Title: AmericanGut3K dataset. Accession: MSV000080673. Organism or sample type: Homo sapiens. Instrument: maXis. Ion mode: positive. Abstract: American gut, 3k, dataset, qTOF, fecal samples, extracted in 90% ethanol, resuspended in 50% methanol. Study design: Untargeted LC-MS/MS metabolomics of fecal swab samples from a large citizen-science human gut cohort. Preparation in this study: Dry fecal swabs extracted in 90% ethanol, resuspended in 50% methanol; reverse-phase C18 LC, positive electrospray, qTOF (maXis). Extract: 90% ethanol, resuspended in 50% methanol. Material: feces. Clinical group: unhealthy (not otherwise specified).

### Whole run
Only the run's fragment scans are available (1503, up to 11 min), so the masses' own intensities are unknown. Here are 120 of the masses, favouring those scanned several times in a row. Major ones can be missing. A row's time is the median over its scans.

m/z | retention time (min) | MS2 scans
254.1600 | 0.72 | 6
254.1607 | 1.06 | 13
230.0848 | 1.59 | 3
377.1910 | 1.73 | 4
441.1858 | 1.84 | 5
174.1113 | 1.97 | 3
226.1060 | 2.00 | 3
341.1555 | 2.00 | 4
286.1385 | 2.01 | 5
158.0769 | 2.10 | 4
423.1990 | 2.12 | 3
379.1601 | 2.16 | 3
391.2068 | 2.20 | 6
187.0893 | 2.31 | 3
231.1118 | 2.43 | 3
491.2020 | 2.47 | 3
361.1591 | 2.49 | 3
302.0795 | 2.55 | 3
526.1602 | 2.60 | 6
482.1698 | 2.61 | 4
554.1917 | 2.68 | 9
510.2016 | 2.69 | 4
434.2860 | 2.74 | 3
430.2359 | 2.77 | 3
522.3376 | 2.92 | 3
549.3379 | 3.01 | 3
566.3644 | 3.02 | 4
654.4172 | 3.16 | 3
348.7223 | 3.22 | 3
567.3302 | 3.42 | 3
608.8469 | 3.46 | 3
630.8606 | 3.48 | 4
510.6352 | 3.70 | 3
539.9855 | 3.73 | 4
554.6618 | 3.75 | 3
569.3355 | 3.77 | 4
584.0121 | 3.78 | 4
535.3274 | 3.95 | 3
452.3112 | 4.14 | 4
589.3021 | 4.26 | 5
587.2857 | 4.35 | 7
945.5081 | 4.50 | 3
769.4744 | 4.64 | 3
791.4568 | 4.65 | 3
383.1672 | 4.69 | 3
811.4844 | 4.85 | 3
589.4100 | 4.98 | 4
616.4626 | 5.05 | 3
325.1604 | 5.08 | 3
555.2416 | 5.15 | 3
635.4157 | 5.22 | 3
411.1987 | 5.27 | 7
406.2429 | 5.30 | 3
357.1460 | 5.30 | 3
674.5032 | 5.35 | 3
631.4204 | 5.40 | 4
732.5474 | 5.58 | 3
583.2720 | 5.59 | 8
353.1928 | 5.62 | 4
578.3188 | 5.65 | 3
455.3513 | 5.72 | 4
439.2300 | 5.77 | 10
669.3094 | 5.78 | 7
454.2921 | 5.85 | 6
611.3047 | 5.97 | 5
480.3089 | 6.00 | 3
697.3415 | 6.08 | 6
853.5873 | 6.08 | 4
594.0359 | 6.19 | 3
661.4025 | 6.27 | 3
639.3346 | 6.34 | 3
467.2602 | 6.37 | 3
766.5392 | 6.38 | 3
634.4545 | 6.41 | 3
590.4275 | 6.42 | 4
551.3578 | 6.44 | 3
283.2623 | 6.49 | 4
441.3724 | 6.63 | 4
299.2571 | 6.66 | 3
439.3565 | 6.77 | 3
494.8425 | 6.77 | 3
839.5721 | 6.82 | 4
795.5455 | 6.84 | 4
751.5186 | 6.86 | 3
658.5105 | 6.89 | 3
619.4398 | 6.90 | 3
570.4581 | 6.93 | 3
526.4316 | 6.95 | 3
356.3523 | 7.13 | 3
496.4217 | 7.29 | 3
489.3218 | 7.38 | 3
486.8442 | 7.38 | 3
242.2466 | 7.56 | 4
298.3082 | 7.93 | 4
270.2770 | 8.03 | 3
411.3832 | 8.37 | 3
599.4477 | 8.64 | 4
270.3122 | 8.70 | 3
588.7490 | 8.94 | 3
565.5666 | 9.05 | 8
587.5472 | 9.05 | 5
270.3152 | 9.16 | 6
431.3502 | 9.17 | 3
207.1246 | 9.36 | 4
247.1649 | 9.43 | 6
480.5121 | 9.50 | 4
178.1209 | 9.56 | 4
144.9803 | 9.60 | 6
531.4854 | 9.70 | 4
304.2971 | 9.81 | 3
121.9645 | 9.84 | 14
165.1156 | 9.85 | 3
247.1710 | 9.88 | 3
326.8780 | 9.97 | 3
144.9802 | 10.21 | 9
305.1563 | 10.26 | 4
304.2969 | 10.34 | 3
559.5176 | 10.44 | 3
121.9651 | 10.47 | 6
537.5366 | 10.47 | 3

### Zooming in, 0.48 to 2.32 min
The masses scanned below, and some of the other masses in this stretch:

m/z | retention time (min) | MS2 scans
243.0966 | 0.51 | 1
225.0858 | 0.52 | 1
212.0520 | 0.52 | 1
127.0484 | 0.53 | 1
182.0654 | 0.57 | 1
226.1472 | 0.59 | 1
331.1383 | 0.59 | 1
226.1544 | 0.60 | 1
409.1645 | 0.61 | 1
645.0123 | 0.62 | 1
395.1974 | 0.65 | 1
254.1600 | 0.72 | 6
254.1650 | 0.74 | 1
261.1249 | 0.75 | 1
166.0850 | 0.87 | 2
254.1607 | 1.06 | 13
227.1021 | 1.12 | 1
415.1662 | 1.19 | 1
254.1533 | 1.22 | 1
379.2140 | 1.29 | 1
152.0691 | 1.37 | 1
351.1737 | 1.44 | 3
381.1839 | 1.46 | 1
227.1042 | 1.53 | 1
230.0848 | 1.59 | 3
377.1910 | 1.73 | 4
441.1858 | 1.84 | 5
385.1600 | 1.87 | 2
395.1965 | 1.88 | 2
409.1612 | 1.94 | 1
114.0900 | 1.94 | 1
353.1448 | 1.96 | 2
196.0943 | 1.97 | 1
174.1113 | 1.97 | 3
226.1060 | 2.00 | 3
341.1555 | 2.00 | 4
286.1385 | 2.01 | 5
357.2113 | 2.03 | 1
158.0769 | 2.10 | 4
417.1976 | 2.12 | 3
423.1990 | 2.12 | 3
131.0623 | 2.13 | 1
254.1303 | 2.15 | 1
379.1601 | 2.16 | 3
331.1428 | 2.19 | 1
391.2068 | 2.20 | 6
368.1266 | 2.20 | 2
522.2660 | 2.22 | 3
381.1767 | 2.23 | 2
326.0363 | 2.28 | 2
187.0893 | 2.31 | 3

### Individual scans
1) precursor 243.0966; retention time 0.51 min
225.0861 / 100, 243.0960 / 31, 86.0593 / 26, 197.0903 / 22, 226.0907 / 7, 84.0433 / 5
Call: Ion C10H15N2O5+, likely [M+H]+ of C10H14N2O5; structure open. Likely class: Carboxylic acids and derivatives.
Ranked candidates for C10H14N2O5 [M+H]+:
  21% O=C(O)CCC1NC(=O)C2CC(O)CN2C1=O (in silico)
  79% something else
Fragment ions:
  243.0960: C10H15N2O5+ (precursor)
  225.0861: C10H13N2O4+ loss of H2O
  86.0593: C4H8NO+
  84.0433: C4H6NO+

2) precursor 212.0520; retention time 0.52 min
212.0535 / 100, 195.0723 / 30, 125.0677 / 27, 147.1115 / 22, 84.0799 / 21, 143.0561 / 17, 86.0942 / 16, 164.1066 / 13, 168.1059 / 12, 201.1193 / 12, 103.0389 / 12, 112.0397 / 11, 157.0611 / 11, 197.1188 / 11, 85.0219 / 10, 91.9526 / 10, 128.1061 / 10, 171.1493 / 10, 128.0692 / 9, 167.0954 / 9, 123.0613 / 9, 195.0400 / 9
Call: Low-mass fragments fit 112.0397 C5H6NO2+, 103.0389 C4H7O3+, 84.0799 C5H10N+.

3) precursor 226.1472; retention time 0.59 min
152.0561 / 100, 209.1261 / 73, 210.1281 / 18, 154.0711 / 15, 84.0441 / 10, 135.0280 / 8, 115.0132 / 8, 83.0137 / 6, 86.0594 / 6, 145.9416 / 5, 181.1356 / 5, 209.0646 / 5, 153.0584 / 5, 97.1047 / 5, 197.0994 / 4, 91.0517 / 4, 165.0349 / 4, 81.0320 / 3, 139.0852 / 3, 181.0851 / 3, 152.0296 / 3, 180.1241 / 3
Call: No confident match or formula.

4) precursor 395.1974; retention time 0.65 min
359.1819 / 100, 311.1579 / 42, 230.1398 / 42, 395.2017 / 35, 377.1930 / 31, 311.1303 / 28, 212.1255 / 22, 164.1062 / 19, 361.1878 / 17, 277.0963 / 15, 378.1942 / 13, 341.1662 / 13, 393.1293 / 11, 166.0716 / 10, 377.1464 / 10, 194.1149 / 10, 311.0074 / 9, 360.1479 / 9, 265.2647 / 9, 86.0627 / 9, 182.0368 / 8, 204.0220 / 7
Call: Precursor loses 3 H2O to 341.1662.

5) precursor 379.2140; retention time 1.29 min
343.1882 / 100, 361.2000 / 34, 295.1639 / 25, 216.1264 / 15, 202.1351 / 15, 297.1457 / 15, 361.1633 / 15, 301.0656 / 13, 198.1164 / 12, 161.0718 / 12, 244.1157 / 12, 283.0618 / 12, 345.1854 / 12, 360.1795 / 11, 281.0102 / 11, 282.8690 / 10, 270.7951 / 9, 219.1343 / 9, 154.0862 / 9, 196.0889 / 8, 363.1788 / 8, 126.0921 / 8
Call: Low-mass fragments fit 154.0862 C8H12NO2+, 126.0921 C7H12NO+.

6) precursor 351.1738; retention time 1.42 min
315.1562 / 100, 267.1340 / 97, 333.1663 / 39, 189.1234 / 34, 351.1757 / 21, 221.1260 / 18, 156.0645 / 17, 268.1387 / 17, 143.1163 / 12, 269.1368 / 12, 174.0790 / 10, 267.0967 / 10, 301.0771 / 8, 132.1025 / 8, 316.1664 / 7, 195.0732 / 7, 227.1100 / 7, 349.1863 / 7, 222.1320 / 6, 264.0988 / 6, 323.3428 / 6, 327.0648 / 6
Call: Low-mass fragments fit 132.1025 C6H14NO2+. Tentative formulas, best first: C14H27N2O8+, score 0.23.

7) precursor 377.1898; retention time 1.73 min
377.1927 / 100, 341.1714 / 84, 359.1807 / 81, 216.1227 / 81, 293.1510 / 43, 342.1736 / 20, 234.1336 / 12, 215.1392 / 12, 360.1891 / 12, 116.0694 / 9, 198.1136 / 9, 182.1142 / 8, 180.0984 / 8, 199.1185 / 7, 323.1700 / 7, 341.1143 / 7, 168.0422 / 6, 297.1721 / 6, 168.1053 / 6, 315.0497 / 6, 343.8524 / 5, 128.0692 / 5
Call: Ion C16H29N2O8+, likely [M+H]+ of C16H28N2O8; structure open. Likely class: Carboxylic acids and derivatives.
Ranked candidates for C16H28N2O8 [M+H]+:
  11% CC(C)C(NCC(=O)C(O)C(O)C(O)CO)C(=O)N1CCCC1C(=O)O (in silico)
  89% something else
Fragment ions:
  377.1927: C16H29N2O8+ (precursor)
  360.1891: C16H28N2O7+•
  359.1807: C16H27N2O7+ loss of H2O
  341.1714: C16H25N2O6+ loss of 2 H2O
  323.1700: C14H27O8+ loss of C2H2N2
  234.1336: C10H20NO5+
  216.1227: C10H18NO4+
  215.1392: C10H19N2O3+
  198.1136: C13H14N2+•
  116.0694: C5H10NO2+

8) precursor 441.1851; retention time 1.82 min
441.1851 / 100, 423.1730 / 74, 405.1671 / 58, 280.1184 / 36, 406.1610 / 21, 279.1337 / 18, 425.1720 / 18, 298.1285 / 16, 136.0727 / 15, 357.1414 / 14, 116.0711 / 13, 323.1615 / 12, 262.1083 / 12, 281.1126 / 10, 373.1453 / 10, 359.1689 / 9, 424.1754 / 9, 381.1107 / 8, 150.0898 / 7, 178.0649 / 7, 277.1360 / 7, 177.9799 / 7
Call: Precursor loses H2O to 423.1730, C6H10O5 to 279.1337. Low-mass fragments fit 116.0711 C5H10NO2+. Tentative formulas, best first: C20H29N2O9+, score 0.29.

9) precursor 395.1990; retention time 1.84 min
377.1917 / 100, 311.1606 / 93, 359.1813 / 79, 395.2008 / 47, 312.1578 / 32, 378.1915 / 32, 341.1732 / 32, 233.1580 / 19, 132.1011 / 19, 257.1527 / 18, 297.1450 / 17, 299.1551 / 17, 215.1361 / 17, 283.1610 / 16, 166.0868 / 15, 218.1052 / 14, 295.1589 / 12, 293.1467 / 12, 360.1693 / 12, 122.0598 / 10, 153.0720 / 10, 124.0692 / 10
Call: Precursor loses C6H12O6 to 215.1361. Low-mass fragments fit 166.0868 C9H12NO2+.

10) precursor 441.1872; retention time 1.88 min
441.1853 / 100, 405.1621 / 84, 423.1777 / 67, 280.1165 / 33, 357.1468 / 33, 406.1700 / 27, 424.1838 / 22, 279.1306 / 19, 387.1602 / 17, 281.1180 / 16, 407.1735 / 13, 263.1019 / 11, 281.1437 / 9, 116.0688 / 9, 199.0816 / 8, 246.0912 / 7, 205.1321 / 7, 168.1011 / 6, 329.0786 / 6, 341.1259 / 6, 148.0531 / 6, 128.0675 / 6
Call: Tentative composition C20H29N2O9+.
Fragment ions:
  441.1853: C20H29N2O9+ (precursor)
  423.1777: C20H27N2O8+ loss of H2O
  406.1700: C20H26N2O7+•
  405.1621: C20H25N2O7+ loss of 2 H2O
  280.1165: C14H18NO5+
  263.1019: C13H15N2O4+
  246.0912: C17H12NO+
  205.1321: C12H17N2O+
  199.0816: C6H15O7+
  168.1011: C9H14NO2+

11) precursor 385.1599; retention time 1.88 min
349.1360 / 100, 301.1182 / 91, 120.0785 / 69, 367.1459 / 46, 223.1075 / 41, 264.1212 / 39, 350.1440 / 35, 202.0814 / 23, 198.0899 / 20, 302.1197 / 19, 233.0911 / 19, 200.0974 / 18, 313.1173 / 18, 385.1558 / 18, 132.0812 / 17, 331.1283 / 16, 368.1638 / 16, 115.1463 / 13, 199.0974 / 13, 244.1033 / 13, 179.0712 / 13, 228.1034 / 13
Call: Tentative composition C17H25N2O8+.
Fragment ions:
  385.1558: C17H25N2O8+ (precursor)
  331.1283: C17H19N2O5+ loss of 3 H2O
  313.1173: C17H17N2O4+
  301.1182: C16H17N2O4+
  264.1212: C14H18NO4+
  244.1033: C7H18NO8+
  233.0911: C12H13N2O3+
  223.1075: C11H15N2O3+
  198.0899: C13H12NO+
  132.0812: C9H10N+

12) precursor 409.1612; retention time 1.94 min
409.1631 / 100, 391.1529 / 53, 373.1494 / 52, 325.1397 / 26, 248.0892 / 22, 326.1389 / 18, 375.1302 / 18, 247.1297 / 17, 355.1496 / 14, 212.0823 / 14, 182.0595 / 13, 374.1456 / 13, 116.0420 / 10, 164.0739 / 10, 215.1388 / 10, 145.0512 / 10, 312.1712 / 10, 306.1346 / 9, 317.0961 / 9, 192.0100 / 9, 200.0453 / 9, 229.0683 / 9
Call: Unknown.

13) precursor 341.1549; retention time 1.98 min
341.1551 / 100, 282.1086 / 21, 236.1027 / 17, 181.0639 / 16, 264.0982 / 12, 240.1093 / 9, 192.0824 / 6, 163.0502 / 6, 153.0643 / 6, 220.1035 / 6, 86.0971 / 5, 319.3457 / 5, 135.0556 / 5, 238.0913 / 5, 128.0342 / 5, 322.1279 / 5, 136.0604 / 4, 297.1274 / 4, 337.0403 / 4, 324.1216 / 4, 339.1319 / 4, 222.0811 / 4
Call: Low-mass fragments fit 128.0342 C5H6NO3+, 86.0971 C5H12N+.

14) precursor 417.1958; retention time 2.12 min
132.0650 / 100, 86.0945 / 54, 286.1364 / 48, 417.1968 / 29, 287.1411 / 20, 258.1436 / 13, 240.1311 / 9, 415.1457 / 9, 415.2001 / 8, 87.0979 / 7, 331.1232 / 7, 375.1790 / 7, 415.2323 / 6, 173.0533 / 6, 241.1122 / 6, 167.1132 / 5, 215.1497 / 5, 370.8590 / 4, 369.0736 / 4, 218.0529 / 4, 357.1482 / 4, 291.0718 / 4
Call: Ion C17H29N4O8+, likely [M+H]+ of C17H28N4O8; structure open.
Ranked candidates for C17H28N4O8 [M+H]+:
  7% CCC(C)C(NC(=O)C(CC(=O)O)NC(=O)CN)C(=O)N1CC(O)CC1C(=O)O (in silico)
  7% CC(C)CC(NC(=O)CNC(=O)C(N)CC(=O)O)C(=O)N1CC(O)CC1C(=O)O (in silico)
  4% CCC(C)C(NC(=O)CNC(=O)C(N)CC(=O)O)C(=O)N1CC(O)CC1C(=O)O (in silico)
  82% something else
Fragment ions:
  417.1968: C17H29N4O8+ (precursor)
  331.1232: C12H19N4O7+ loss of C5H10O
  258.1436: C11H20N3O4+
  241.1122: C6H17N4O6+
  215.1497: C9H19N4O2+
  167.1132: C4H15N4O3+
  132.0650: C5H10NO3+

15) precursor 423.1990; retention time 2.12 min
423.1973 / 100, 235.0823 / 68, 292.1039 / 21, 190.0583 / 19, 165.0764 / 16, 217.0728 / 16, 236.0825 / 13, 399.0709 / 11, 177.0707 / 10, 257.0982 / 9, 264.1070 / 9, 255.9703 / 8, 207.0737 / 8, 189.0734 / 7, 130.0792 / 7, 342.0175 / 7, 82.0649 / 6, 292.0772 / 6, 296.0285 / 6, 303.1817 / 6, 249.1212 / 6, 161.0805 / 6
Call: Low-mass fragments fit 82.0649 C5H8N+.

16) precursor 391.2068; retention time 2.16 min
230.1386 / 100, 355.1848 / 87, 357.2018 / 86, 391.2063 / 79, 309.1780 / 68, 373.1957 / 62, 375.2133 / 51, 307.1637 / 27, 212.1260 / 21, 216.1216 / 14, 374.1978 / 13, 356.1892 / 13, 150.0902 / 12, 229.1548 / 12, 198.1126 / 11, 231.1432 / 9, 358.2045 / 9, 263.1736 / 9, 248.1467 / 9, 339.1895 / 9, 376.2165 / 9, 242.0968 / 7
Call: Ion C17H31N2O8+, likely [M+H]+ of C17H30N2O8; structure open. Likely class: Carboxylic acids and derivatives.
Fragment ions:
  391.2063: C17H31N2O8+ (precursor)
  373.1957: C17H29N2O7+ loss of H2O
  355.1848: C17H27N2O6+ loss of 2 H2O
  307.1637: C16H23N2O4+
  263.1736: C15H23N2O2+
  230.1386: C11H20NO4+
  229.1548: C11H21N2O3+
  216.1216: C10H18NO4+
  198.1126: C10H16NO3+
  150.0902: C9H12NO+

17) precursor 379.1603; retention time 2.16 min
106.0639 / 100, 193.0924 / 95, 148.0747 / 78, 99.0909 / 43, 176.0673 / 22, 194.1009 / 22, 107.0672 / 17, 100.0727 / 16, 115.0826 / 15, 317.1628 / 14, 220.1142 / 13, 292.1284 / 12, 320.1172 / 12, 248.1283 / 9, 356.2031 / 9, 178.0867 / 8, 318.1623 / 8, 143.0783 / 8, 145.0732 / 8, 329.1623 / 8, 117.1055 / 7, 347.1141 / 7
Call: Tentative composition C17H23N4O6+.
Fragment ions:
  292.1284: C14H18N3O4+ loss of C3H5NO2
  248.1283: C14H18NO3+
  193.0924: C5H13N4O4+
  178.0867: C10H12NO2+
  148.0747: C9H10NO+
  106.0639: C7H8N+
  99.0909: C5H11N2+

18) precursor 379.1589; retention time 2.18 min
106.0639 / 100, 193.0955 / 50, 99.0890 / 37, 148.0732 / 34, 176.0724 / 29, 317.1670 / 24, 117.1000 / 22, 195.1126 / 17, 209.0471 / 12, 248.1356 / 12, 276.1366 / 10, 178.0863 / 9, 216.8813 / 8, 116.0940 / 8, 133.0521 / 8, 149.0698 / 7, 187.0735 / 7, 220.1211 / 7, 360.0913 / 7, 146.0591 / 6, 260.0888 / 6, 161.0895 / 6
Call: Tentative composition C17H23N4O6+.
Fragment ions:
  260.0888: C9H14N3O6+
  195.1126: C10H15N2O2+
  193.0955: C10H13N2O2+
  178.0863: C10H12NO2+
  149.0698: C8H9N2O+
  146.0591: C9H8NO+
  106.0639: C7H8N+

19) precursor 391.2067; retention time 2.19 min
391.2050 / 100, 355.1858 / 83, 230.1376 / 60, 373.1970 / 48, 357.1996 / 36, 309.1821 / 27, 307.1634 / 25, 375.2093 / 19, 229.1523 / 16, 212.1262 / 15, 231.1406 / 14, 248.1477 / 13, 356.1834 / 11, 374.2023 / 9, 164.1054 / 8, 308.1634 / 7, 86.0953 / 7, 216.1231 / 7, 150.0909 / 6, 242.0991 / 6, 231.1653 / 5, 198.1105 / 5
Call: Ion C17H31N2O8+, likely [M+H]+ of C17H30N2O8; structure open. Likely class: Carboxylic acids and derivatives.
Fragment ions:
  391.2050: C17H31N2O8+ (precursor)
  373.1970: C17H29N2O7+ loss of H2O
  355.1858: C17H27N2O6+ loss of 2 H2O
  309.1821: C16H25N2O4+
  307.1634: C16H23N2O4+
  248.1477: C11H22NO5+
  230.1376: C11H20NO4+
  216.1231: C10H18NO4+
  150.0909: C9H12NO+
  86.0953: C5H12N+

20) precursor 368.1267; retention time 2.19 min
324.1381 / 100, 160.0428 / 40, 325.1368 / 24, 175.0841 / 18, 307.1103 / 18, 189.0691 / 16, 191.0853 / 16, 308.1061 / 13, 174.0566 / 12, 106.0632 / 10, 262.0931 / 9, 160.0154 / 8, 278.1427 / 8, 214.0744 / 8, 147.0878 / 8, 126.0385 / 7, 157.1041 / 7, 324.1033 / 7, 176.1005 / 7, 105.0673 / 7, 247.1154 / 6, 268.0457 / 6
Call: Ion C16H22N3O5S+, likely [M+H]+ of C16H21N3O5S; structure open. Likely class: Carboxylic acids and derivatives. A better scan would help confirm this.
Ranked candidates for C16H21N3O5S [M+H]+:
  41% CC1(C)SC(C(NC(=O)C(N)c2ccccc2)C(=O)O)NC1C(=O)O
  59% something else
Fragment ions:
  324.1381: C15H22N3O3S+ loss of CO2
  308.1061: C14H18N3O3S+ loss of C2H4O2
  307.1103: C15H19N2O3S+ loss of CH3NO2
  247.1154: C15H19OS+
  214.0744: C6H16NO5S+
  160.0428: C6H10NO2S+
  157.1041: C9H17S+
  126.0385: C2H8NO5+

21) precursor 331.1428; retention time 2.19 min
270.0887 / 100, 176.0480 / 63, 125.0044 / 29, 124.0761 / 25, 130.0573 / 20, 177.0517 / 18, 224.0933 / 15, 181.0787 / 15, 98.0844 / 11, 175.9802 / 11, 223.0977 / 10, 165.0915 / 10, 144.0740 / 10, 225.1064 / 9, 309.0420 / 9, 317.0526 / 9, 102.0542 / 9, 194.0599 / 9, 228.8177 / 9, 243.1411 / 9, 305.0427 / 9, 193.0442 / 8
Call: Low-mass fragments fit 165.0915 C10H13O2+, 124.0761 C7H10NO+, 102.0542 C4H8NO2+.

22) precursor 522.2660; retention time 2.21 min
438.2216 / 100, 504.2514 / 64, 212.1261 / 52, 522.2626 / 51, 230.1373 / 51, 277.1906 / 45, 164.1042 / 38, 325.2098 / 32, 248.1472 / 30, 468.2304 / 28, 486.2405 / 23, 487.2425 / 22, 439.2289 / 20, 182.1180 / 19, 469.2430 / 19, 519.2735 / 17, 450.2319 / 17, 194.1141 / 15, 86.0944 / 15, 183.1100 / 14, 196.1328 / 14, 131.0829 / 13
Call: Tentative composition C22H40N3O11+.
Fragment ions:
  522.2626: C22H40N3O11+ (precursor)
  504.2514: C22H38N3O10+ loss of H2O
  486.2405: C22H36N3O9+ loss of 2 H2O
  469.2430: C22H35N3O8+•
  450.2319: C20H36NO10+ loss of C2H4N2O
  439.2289: C18H35N2O10+ loss of C4H5NO
  438.2216: C21H32N3O7+
  325.2098: C17H29N2O4+
  277.1906: C16H25N2O2+
  248.1472: C11H22NO5+
  230.1373: C11H20NO4+
  196.1328: C11H18NO2+
  194.1141: C6H16N3O4+
  182.1180: C10H16NO2+

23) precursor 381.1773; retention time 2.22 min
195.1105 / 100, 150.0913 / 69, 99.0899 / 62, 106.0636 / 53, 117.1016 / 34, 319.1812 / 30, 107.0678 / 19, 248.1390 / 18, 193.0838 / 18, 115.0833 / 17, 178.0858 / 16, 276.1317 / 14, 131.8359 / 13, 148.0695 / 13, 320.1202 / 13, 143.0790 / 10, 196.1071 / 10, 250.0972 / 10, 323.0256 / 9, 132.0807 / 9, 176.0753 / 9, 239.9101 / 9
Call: Ion C17H25N4O6+, likely [M+H]+ of C17H24N4O6; structure open. A better scan would help confirm this.
Fragment ions:
  250.0972: C15H12N3O+
  248.1390: C13H18N3O2+
  196.1071: C9H14N3O2+
  193.0838: C9H11N3O2+•
  178.0858: C10H12NO2+
  150.0913: C9H12NO+
  132.0807: C9H10N+
  117.1016: C5H13N2O+

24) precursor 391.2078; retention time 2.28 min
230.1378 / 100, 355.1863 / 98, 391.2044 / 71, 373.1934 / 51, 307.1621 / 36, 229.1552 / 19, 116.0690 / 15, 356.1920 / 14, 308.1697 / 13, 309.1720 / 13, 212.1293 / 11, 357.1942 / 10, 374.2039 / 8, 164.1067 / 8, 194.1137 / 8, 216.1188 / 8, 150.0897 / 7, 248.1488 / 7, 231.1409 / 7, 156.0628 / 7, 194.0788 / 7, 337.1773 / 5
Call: Ion C17H31N2O8+, likely [M+H]+ of C17H30N2O8; structure open. Likely class: Carboxylic acids and derivatives.
Ranked candidates for C17H30N2O8 [M+H]+:
  17% CC(C)CC(NCC(=O)C(O)C(O)C(O)CO)C(=O)N1CCCC1C(=O)O (in silico)
  3% CCC(C)C(NCC(=O)C(O)C(O)C(O)CO)C(=O)N1CCCC1C(=O)O (in silico)
  80% something else
Fragment ions:
  391.2044: C17H31N2O8+ (precursor)
  355.1863: C17H27N2O6+ loss of 2 H2O
  308.1697: C13H26NO7+ loss of C4H5NO
  248.1488: C11H22NO5+
  230.1378: C11H20NO4+
  229.1552: C11H21N2O3+
  212.1293: C14H16N2+•
  164.1067: C10H14NO+

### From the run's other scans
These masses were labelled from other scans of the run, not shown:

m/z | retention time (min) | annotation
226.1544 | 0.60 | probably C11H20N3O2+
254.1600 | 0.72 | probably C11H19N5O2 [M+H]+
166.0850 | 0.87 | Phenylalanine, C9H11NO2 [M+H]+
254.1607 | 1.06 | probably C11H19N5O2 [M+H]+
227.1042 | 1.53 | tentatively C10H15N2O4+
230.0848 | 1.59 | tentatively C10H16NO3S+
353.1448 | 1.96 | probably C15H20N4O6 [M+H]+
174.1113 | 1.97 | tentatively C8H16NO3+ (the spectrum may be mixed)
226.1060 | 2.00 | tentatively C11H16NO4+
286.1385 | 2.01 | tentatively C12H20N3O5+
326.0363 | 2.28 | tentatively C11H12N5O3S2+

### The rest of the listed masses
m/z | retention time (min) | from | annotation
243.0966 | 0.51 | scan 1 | probably C10H14N2O5 [M+H]+
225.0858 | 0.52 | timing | probably [M+H-H2O]+ of the molecule that gives 243.0966 (C10H14N2O5)
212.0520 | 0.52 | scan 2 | unknown
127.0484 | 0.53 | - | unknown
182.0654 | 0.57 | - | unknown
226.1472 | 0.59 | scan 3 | unknown
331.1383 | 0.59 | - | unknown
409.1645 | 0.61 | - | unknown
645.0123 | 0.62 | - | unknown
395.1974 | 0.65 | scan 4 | unknown
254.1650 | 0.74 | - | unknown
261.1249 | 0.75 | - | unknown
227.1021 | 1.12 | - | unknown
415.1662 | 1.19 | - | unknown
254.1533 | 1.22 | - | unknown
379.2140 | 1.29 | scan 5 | unknown
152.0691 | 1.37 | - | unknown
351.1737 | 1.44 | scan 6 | unknown
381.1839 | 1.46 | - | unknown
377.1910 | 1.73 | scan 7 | probably C16H28N2O8 [M+H]+
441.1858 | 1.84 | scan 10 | tentatively C20H29N2O9+
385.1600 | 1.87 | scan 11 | tentatively C17H25N2O8+
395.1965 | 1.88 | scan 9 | unknown
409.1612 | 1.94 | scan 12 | unknown
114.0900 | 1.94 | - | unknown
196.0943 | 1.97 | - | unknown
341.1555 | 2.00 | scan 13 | unknown
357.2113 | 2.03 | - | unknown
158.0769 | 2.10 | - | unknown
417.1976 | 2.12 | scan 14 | probably C17H28N4O8 [M+H]+
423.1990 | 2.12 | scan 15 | unknown
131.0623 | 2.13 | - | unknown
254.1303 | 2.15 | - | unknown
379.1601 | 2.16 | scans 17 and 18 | tentatively C17H23N4O6+
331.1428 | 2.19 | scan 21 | unknown
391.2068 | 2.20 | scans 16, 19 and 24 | probably C17H30N2O8 [M+H]+
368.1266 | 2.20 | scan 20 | probably C16H21N3O5S [M+H]+
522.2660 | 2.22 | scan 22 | tentatively C22H40N3O11+
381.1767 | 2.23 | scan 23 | probably C17H24N4O6 [M+H]+
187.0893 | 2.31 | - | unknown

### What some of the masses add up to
- At 0.51 min, 2 masses probably come from one molecule, C10H14N2O5: 243.0966 [M+H]+ and 225.0858 [M+H-H2O]+.